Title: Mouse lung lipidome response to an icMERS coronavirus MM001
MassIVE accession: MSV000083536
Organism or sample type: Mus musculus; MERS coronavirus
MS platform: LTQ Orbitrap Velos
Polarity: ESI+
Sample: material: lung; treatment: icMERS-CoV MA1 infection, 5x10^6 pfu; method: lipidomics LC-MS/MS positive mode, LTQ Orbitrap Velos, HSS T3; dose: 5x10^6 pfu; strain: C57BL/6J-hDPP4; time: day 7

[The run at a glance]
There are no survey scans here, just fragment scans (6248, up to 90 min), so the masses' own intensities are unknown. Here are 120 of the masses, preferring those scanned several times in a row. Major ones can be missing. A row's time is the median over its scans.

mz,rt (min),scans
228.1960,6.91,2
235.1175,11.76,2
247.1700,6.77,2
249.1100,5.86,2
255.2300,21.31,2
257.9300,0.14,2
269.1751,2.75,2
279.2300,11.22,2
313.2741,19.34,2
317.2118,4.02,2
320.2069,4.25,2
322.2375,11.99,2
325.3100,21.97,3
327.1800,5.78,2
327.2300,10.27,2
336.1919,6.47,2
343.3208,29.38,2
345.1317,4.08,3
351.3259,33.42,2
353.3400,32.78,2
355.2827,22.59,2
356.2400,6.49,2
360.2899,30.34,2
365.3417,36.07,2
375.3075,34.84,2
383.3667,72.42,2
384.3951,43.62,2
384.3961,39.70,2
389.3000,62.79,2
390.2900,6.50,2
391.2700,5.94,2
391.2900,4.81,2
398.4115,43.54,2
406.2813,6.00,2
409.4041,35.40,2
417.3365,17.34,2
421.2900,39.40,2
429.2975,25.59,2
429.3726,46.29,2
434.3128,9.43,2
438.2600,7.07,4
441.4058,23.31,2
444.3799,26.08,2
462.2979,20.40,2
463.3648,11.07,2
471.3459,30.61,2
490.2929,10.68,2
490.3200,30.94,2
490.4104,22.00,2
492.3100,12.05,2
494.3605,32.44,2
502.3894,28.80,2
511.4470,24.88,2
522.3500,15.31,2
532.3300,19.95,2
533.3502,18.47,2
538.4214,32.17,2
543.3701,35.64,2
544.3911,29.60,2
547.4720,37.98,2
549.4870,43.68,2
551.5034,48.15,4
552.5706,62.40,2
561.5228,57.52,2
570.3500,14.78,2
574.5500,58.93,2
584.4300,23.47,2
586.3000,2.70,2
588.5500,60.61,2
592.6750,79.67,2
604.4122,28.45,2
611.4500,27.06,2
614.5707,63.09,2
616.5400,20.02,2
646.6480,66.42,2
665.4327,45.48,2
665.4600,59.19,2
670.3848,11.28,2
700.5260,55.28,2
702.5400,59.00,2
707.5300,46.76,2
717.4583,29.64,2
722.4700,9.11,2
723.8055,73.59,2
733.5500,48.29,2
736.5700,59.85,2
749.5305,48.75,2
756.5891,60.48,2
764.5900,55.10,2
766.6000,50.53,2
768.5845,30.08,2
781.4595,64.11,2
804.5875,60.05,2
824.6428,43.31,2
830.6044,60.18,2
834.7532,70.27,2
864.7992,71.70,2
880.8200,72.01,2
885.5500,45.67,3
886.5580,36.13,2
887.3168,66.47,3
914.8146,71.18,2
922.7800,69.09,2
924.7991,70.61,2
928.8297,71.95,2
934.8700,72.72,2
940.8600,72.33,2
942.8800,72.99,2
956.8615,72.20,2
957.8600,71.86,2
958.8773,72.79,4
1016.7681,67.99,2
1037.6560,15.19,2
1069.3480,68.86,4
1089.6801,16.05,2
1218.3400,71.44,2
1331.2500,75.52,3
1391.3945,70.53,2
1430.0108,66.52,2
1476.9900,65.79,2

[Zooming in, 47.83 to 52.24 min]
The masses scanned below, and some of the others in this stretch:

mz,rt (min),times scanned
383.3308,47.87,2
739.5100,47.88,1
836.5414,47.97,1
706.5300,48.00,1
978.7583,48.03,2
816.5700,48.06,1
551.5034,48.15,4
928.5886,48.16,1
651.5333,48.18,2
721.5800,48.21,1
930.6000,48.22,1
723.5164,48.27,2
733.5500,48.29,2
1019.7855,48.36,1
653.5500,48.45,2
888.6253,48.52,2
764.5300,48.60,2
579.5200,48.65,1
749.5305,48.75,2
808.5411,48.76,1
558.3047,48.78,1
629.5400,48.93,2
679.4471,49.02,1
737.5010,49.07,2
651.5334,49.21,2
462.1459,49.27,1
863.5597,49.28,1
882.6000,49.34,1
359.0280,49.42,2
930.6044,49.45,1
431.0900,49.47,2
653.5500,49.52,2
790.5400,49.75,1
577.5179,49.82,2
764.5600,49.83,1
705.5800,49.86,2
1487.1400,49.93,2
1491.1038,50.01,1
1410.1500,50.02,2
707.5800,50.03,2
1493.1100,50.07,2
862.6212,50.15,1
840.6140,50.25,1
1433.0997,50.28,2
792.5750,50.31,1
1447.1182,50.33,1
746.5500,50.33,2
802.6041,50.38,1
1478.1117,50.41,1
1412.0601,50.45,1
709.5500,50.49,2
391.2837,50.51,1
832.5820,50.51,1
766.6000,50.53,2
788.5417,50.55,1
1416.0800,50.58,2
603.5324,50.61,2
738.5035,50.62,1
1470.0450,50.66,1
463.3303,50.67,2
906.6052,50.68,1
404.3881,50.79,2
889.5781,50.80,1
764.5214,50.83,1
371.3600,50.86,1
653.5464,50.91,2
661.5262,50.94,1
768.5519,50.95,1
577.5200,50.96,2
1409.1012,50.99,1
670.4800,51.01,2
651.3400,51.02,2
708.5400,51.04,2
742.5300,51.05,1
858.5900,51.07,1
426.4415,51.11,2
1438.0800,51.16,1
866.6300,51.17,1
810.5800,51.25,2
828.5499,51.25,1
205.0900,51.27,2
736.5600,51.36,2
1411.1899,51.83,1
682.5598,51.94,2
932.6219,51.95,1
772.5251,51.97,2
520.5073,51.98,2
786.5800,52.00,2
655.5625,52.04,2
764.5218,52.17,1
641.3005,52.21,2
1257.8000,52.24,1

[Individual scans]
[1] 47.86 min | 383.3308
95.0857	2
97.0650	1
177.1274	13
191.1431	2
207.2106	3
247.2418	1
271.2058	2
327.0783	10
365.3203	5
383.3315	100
Losses from the precursor: H2O to 365.3203. Low-mass fragments fit 95.0857 C7H11+.

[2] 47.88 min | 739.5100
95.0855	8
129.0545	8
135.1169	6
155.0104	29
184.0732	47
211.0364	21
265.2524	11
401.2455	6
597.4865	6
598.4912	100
Losses from the precursor: C2H8NO4P to 598.4912. Low-mass fragments fit 135.1169 C10H15+, 95.0855 C7H11+.

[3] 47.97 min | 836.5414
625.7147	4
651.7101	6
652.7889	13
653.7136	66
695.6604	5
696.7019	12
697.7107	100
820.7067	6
Composition C46H79NO10P+; not identified further. A better scan would help confirm this. Much of the strong signal is not assigned to this ion.

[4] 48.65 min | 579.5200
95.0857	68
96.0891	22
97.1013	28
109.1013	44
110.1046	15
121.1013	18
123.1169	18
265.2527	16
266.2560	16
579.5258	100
Low-mass fragments fit 123.1169 C9H15+, 121.1013 C9H13+, 109.1013 C8H13+, 97.1013 C7H13+, 95.0857 C7H11+.

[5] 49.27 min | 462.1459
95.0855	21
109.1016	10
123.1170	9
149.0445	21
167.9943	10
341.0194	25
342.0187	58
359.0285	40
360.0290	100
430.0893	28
Low-mass fragments fit 123.1170 C9H15+, 109.1016 C8H13+, 95.0855 C7H11+.

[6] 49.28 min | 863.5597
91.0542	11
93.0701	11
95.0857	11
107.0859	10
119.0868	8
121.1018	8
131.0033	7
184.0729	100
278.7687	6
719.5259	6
Low-mass fragments fit 121.1018 C9H13+, 119.0868 C9H11+, 107.0859 C8H11+, 95.0857 C7H11+, 93.0701 C7H9+, 91.0542 C7H7+.

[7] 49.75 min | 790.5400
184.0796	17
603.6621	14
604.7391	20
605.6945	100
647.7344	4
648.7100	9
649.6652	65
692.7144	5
Tentative composition C43H78NNaO8P+. Another ion of the same compound would help confirm this. Much of the strong signal is not assigned to this ion.

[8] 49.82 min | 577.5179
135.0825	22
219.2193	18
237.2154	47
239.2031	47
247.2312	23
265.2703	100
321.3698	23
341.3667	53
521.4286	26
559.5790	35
Tentative composition C37H69O4+.

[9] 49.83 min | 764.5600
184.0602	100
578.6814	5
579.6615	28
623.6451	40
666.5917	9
Tentative composition C44H79NO7P+. Confidence 0.53.
Fragment ions:
  184.0602 = C8H10NO4+

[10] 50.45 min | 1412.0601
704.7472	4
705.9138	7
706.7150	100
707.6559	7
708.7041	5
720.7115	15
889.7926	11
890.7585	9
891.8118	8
Tentative composition C76H153N2O16P2+. Another ion of the same compound would help confirm this. Much of the strong signal is not assigned to this ion.

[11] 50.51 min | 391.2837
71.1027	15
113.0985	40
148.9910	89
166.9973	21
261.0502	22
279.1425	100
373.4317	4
Tentative composition C24H39O4+. Much of the strong signal is not assigned to this ion.

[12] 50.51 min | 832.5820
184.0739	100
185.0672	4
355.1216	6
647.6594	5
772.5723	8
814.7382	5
phosphatidylcholine; PC 40:7; C48H82NO8P; [M+H]+. Sum composition; the individual chains are not resolved.
Fragment ions:
  184.0739 = C5H15NO4P+

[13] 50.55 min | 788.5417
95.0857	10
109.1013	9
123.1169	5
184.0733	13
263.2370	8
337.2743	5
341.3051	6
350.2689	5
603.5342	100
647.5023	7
[M+H]+ of PS 36:2, C42H78NO10P (rule-based lipid annotation).
Fragment ions:
  95.0857 = C7H11+
  109.1013 = C8H13+
  123.1169 = C9H15+
  263.2370 = C18H31O+
  337.2743 = C21H37O3+
  341.3051 = C21H41O3+
  350.2689 = C21H36NO3+
  603.5342 = C39H71O4+ (C3H8NO6P lost)
  647.5023 = C36H72O7P+ (C6H7NO3 lost)

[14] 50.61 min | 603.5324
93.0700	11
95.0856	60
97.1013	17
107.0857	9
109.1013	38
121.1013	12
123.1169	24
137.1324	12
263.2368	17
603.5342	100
Ion C39H71O4+, likely [M+H-H2O]+ of C39H72O5; structure open. Confidence 0.92. Class: Glycerolipids.
Fragment ions:
  93.0700 = C7H9+
  95.0856 = C7H11+
  97.1013 = C7H13+
  107.0857 = C8H11+
  109.1013 = C8H13+
  121.1013 = C9H13+
  123.1169 = C9H15+
  137.1324 = C10H17+
  263.2368 = C18H31O+
  603.5342 = C39H71O4+ precursor

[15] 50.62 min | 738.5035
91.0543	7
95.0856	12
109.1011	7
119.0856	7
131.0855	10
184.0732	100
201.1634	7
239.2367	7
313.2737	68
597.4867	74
Composition C41H73NO8P+; not identified further. Confidence 1.00. Class: Glycerophospholipids.
Fragment ions:
  91.0543 = C7H7+
  95.0856 = C7H11+
  109.1011 = C8H13+
  119.0856 = C9H11+
  131.0855 = C10H11+
  184.0732 = C5H15NO4P+
  201.1634 = C15H21+
  239.2367 = C16H31O+
  313.2737 = C19H37O3+

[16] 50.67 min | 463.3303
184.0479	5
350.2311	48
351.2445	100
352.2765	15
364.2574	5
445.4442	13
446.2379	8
Tentatively 1,4-bis(octylamino)anthracene-9,10-dione, CCCCCCCCNc1ccc(NCCCCCCCC)c2c1C(=O)c1ccccc1C2=O or a related isomer (C30H42N2O2, [M+H]+). A better scan would help confirm this. Confidence 0.52.
Possible structures for C30H42N2O2 [M+H]+ (probability):
  1,4-bis(octylamino)anthracene-9,10-dione, CCCCCCCCNc1ccc(NCCCCCCCC)c2c1C(=O)c1ccccc1C2=O 0.23
  1,4-bis(2-ethylhexylamino)anthracene-9,10-dione, CCCCC(CC)CNc1ccc(NCC(CC)CCCC)c2c1C(=O)c1ccccc1C2=O 0.23
  other 0.54
Fragment ions:
  351.2445 = C23H31N2O+ (C7H12O lost)
  352.2765 = C25H36O+•

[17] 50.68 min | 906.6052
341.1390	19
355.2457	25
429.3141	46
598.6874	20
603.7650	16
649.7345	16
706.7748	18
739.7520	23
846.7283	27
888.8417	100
Tentative composition C47H89NO13P+. Much of the strong signal is not assigned to this ion.

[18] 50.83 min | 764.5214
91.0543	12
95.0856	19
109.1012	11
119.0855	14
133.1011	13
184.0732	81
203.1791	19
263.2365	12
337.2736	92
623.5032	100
Composition C43H75NO8P+; not identified further. Confidence 1.00.
Fragment ions:
  91.0543 = C7H7+
  95.0856 = C7H11+
  109.1012 = C8H13+
  119.0855 = C9H11+
  133.1011 = C10H13+
  184.0732 = C5H15NO4P+
  203.1791 = C15H23+
  263.2365 = C18H31O+
  337.2736 = C21H37O3+
  623.5032 = C41H67O4+ (C2H8NO4P lost)

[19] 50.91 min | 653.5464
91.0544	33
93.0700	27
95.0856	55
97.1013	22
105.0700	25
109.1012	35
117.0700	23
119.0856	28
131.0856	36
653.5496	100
Composition C43H73O4+; not identified further. Confidence 0.98.
Fragment ions:
  91.0544 = C7H7+
  93.0700 = C7H9+
  95.0856 = C7H11+
  97.1013 = C7H13+
  105.0700 = C8H9+
  109.1012 = C8H13+
  117.0700 = C9H9+
  119.0856 = C9H11+
  131.0856 = C10H11+
  653.5496 = C43H73O4+ precursor

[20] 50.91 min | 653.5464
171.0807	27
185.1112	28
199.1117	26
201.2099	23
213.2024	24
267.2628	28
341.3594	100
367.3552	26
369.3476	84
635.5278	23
Composition C43H73O4+; not identified further. A better scan would help confirm this.

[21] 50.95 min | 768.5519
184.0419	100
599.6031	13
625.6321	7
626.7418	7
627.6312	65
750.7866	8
Tentative composition C43H79NO8P+.

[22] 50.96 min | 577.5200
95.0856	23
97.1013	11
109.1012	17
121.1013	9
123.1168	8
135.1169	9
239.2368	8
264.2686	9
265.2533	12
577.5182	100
Composition C37H69O4+; not identified further. Confidence 1.00.
Fragment ions:
  95.0856 = C7H11+
  97.1013 = C7H13+
  109.1012 = C8H13+
  121.1013 = C9H13+
  123.1168 = C9H15+
  135.1169 = C10H15+
  239.2368 = C16H31O+
  265.2533 = C18H33O+
  577.5182 = C37H69O4+ precursor

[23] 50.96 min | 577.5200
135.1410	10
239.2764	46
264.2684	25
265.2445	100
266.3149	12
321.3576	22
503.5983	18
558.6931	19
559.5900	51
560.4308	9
Composition C37H69O4+; not identified further. A better scan would help confirm this.

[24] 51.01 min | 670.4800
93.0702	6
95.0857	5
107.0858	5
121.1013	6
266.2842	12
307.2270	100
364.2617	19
Composition C37H69NO7P+; not identified further. Confidence 1.00.
Fragment ions:
  93.0702 = C7H9+
  95.0857 = C7H11+
  107.0858 = C8H11+
  121.1013 = C9H13+
  266.2842 = C18H36N+
  307.2270 = C19H31O3+

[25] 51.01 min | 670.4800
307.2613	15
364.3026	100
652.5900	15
Composition C37H69NO7P+; not identified further. Confidence 0.98. Class: Glycerophospholipids. A better scan would help confirm this.
Fragment ions:
  307.2613 = C20H35O2+
  364.3026 = C26H38N+

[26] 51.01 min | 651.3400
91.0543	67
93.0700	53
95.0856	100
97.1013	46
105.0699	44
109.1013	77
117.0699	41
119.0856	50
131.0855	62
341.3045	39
Low-mass fragments fit 131.0855 C10H11+, 119.0856 C9H11+, 117.0699 C9H9+, 109.1013 C8H13+, 105.0699 C8H9+, 97.1013 C7H13+, 95.0856 C7H11+, 93.0700 C7H9+, 91.0543 C7H7+. Formula candidates: C34H51O12+ 0.10.

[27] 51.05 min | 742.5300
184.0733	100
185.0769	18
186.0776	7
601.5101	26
Composition C41H77NO8P+; not identified further. Confidence 0.99. Class: Glycerophospholipids.
Fragment ions:
  184.0733 = C5H15NO4P+

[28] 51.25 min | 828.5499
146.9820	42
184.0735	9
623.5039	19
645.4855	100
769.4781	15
Ion C46H80NNaO8P+, likely [M+Na]+ of C46H80NO8P; structure open. Confidence 0.98. Class: Glycerophospholipids.
Fragment ions:
  146.9820 = C2H5NaO4P+
  769.4781 = C43H71NaO8P+ (C3H9N lost)

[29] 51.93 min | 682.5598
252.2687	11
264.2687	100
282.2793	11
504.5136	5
Likely the lipid HexCer 34:1;O2 (C40H77NO8, [M+H-H2O]+). Confidence 0.81.
Fragment ions:
  252.2687 = C17H34N+
  264.2687 = C18H34N+
  282.2793 = C18H36NO+
  504.5136 = C34H66NO+ (C6H10O6 lost)

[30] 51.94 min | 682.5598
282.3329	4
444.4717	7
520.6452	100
Composition C40H76NO7+; not identified further. A better scan would help confirm this. Much of the strong signal is not assigned to this ion.

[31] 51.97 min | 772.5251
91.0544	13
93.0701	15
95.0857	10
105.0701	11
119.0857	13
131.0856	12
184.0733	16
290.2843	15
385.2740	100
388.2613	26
Ion C45H75NO7P+, likely [M+H]+ of C45H74NO7P; structure open. Confidence 0.95.
Fragment ions:
  91.0544 = C7H7+
  93.0701 = C7H9+
  95.0857 = C7H11+
  105.0701 = C8H9+
  119.0857 = C9H11+
  131.0856 = C10H11+
  184.0733 = C5H15NO4P+
  290.2843 = C20H36N+

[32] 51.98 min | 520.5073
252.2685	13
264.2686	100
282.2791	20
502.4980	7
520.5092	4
Lipid: Cer 18:1;O2/16:0 (C34H67NO3, [M+H-H2O]+).
Fragment ions:
  252.2685 = C17H34N+
  264.2686 = C18H34N+
  282.2791 = C18H36NO+
  502.4980 = C34H64NO+ (H2O lost)
  520.5092 = C34H66NO2+ precursor

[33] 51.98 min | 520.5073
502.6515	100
Tentative composition C34H66NO2+. Much of the strong signal is not assigned to this ion.

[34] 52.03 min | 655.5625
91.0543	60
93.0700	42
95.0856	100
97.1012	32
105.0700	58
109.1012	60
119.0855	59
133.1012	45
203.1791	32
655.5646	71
Ion C43H75O4+, likely [M+H-H2O]+ of C43H76O5; structure open. Confidence 0.97.
Fragment ions:
  91.0543 = C7H7+
  93.0700 = C7H9+
  95.0856 = C7H11+
  97.1012 = C7H13+
  105.0700 = C8H9+
  109.1012 = C8H13+
  119.0855 = C9H11+
  133.1012 = C10H13+
  203.1791 = C15H23+
  655.5646 = C43H75O4+ precursor

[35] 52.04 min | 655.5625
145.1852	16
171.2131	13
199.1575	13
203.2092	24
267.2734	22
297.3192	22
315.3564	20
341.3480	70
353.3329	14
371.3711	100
Composition C43H75O4+; not identified further. A better scan would help confirm this.

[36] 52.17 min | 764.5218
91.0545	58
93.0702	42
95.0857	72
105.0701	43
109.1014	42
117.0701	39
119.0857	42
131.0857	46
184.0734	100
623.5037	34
Composition C43H75NO8P+; not identified further. Confidence 0.97.
Fragment ions:
  91.0545 = C7H7+
  93.0702 = C7H9+
  95.0857 = C7H11+
  105.0701 = C8H9+
  109.1014 = C8H13+
  117.0701 = C9H9+
  119.0857 = C9H11+
  131.0857 = C10H11+
  184.0734 = C5H15NO4P+
  623.5037 = C41H67O4+ (C2H8NO4P lost)

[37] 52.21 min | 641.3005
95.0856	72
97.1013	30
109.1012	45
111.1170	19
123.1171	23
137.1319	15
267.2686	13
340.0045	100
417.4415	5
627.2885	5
Low-mass fragments fit 123.1171 C9H15+, 111.1170 C8H15+, 109.1012 C8H13+, 97.1013 C7H13+, 95.0856 C7H11+.

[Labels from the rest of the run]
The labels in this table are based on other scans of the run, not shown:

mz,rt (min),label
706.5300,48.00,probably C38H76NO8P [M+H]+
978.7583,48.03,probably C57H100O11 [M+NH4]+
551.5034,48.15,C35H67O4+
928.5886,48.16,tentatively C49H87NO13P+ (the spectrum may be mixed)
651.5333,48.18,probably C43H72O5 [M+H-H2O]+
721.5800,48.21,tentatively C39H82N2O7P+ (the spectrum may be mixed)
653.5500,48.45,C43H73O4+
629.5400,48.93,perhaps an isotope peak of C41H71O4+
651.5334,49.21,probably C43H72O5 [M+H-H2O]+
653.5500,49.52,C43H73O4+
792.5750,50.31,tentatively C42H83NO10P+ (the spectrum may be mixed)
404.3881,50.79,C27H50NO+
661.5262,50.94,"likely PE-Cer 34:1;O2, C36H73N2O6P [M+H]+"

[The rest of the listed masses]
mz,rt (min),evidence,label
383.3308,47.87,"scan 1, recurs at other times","not assigned (perhaps background, or a peak's tail)"
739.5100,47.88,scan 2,not assigned
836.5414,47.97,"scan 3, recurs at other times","probably C46H79NO10P+ (the spectrum may be mixed) (perhaps background, or a peak's tail)"
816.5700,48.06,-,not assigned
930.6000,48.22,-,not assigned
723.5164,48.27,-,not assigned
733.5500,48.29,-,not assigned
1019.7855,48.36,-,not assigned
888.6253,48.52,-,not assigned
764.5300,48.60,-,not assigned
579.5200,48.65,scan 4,not assigned
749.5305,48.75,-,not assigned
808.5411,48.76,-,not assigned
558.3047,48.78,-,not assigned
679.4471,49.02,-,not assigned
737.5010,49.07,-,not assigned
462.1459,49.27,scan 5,not assigned
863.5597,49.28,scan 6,not assigned
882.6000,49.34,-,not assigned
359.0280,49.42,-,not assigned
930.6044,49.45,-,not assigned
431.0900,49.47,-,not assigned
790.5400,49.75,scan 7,tentatively C43H78NNaO8P+ (the spectrum may be mixed)
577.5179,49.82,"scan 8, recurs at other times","tentatively C37H69O4+ (perhaps background, or a peak's tail)"
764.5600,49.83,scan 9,tentatively C44H79NO7P+
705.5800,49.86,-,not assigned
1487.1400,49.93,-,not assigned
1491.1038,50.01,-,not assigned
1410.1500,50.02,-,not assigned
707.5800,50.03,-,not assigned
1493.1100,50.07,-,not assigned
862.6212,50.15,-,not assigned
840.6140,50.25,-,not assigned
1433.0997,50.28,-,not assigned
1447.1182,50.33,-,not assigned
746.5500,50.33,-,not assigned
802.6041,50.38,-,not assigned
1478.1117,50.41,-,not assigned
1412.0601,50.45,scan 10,tentatively C76H153N2O16P2+ (the spectrum may be mixed)
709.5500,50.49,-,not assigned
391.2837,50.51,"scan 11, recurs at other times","tentatively C24H39O4+ (the spectrum may be mixed) (perhaps background, or a peak's tail)"
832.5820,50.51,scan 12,"PC 40:7, C48H82NO8P [M+H]+"
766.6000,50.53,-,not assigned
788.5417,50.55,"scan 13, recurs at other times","PS 36:2, C42H78NO10P [M+H]+ (perhaps background, or a peak's tail)"
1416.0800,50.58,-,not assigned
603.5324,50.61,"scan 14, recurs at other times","probably C39H72O5 [M+H-H2O]+ (perhaps background, or a peak's tail)"
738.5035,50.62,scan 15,C41H73NO8P+
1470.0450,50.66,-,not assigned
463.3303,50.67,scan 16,"tentatively 1,4-bis(octylamino)anthracene-9,10-dione or an isomer, C30H42N2O2 [M+H]+, usually a lab contaminant"
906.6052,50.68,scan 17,tentatively C47H89NO13P+ (the spectrum may be mixed)
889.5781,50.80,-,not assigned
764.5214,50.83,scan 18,C43H75NO8P+
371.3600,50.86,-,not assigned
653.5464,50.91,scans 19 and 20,C43H73O4+
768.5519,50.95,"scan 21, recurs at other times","tentatively C43H79NO8P+ (perhaps background, or a peak's tail)"
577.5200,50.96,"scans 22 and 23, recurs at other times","C37H69O4+ (perhaps background, or a peak's tail)"
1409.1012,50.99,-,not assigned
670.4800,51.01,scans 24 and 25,C37H69NO7P+
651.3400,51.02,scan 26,not assigned
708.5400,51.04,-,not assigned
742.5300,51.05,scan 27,C41H77NO8P+
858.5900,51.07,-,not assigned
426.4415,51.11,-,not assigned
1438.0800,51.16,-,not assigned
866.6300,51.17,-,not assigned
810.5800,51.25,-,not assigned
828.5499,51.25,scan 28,probably C46H80NO8P [M+Na]+
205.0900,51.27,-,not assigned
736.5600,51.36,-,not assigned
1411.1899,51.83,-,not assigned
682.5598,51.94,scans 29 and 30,"likely HexCer 34:1;O2, C40H77NO8 [M+H-H2O]+"
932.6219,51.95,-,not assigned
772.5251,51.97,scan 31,probably C45H74NO7P [M+H]+
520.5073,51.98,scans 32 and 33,"Cer 18:1;O2/16:0, C34H67NO3 [M+H-H2O]+"
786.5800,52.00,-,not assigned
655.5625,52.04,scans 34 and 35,probably C43H76O5 [M+H-H2O]+
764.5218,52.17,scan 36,C43H75NO8P+
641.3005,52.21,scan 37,not assigned
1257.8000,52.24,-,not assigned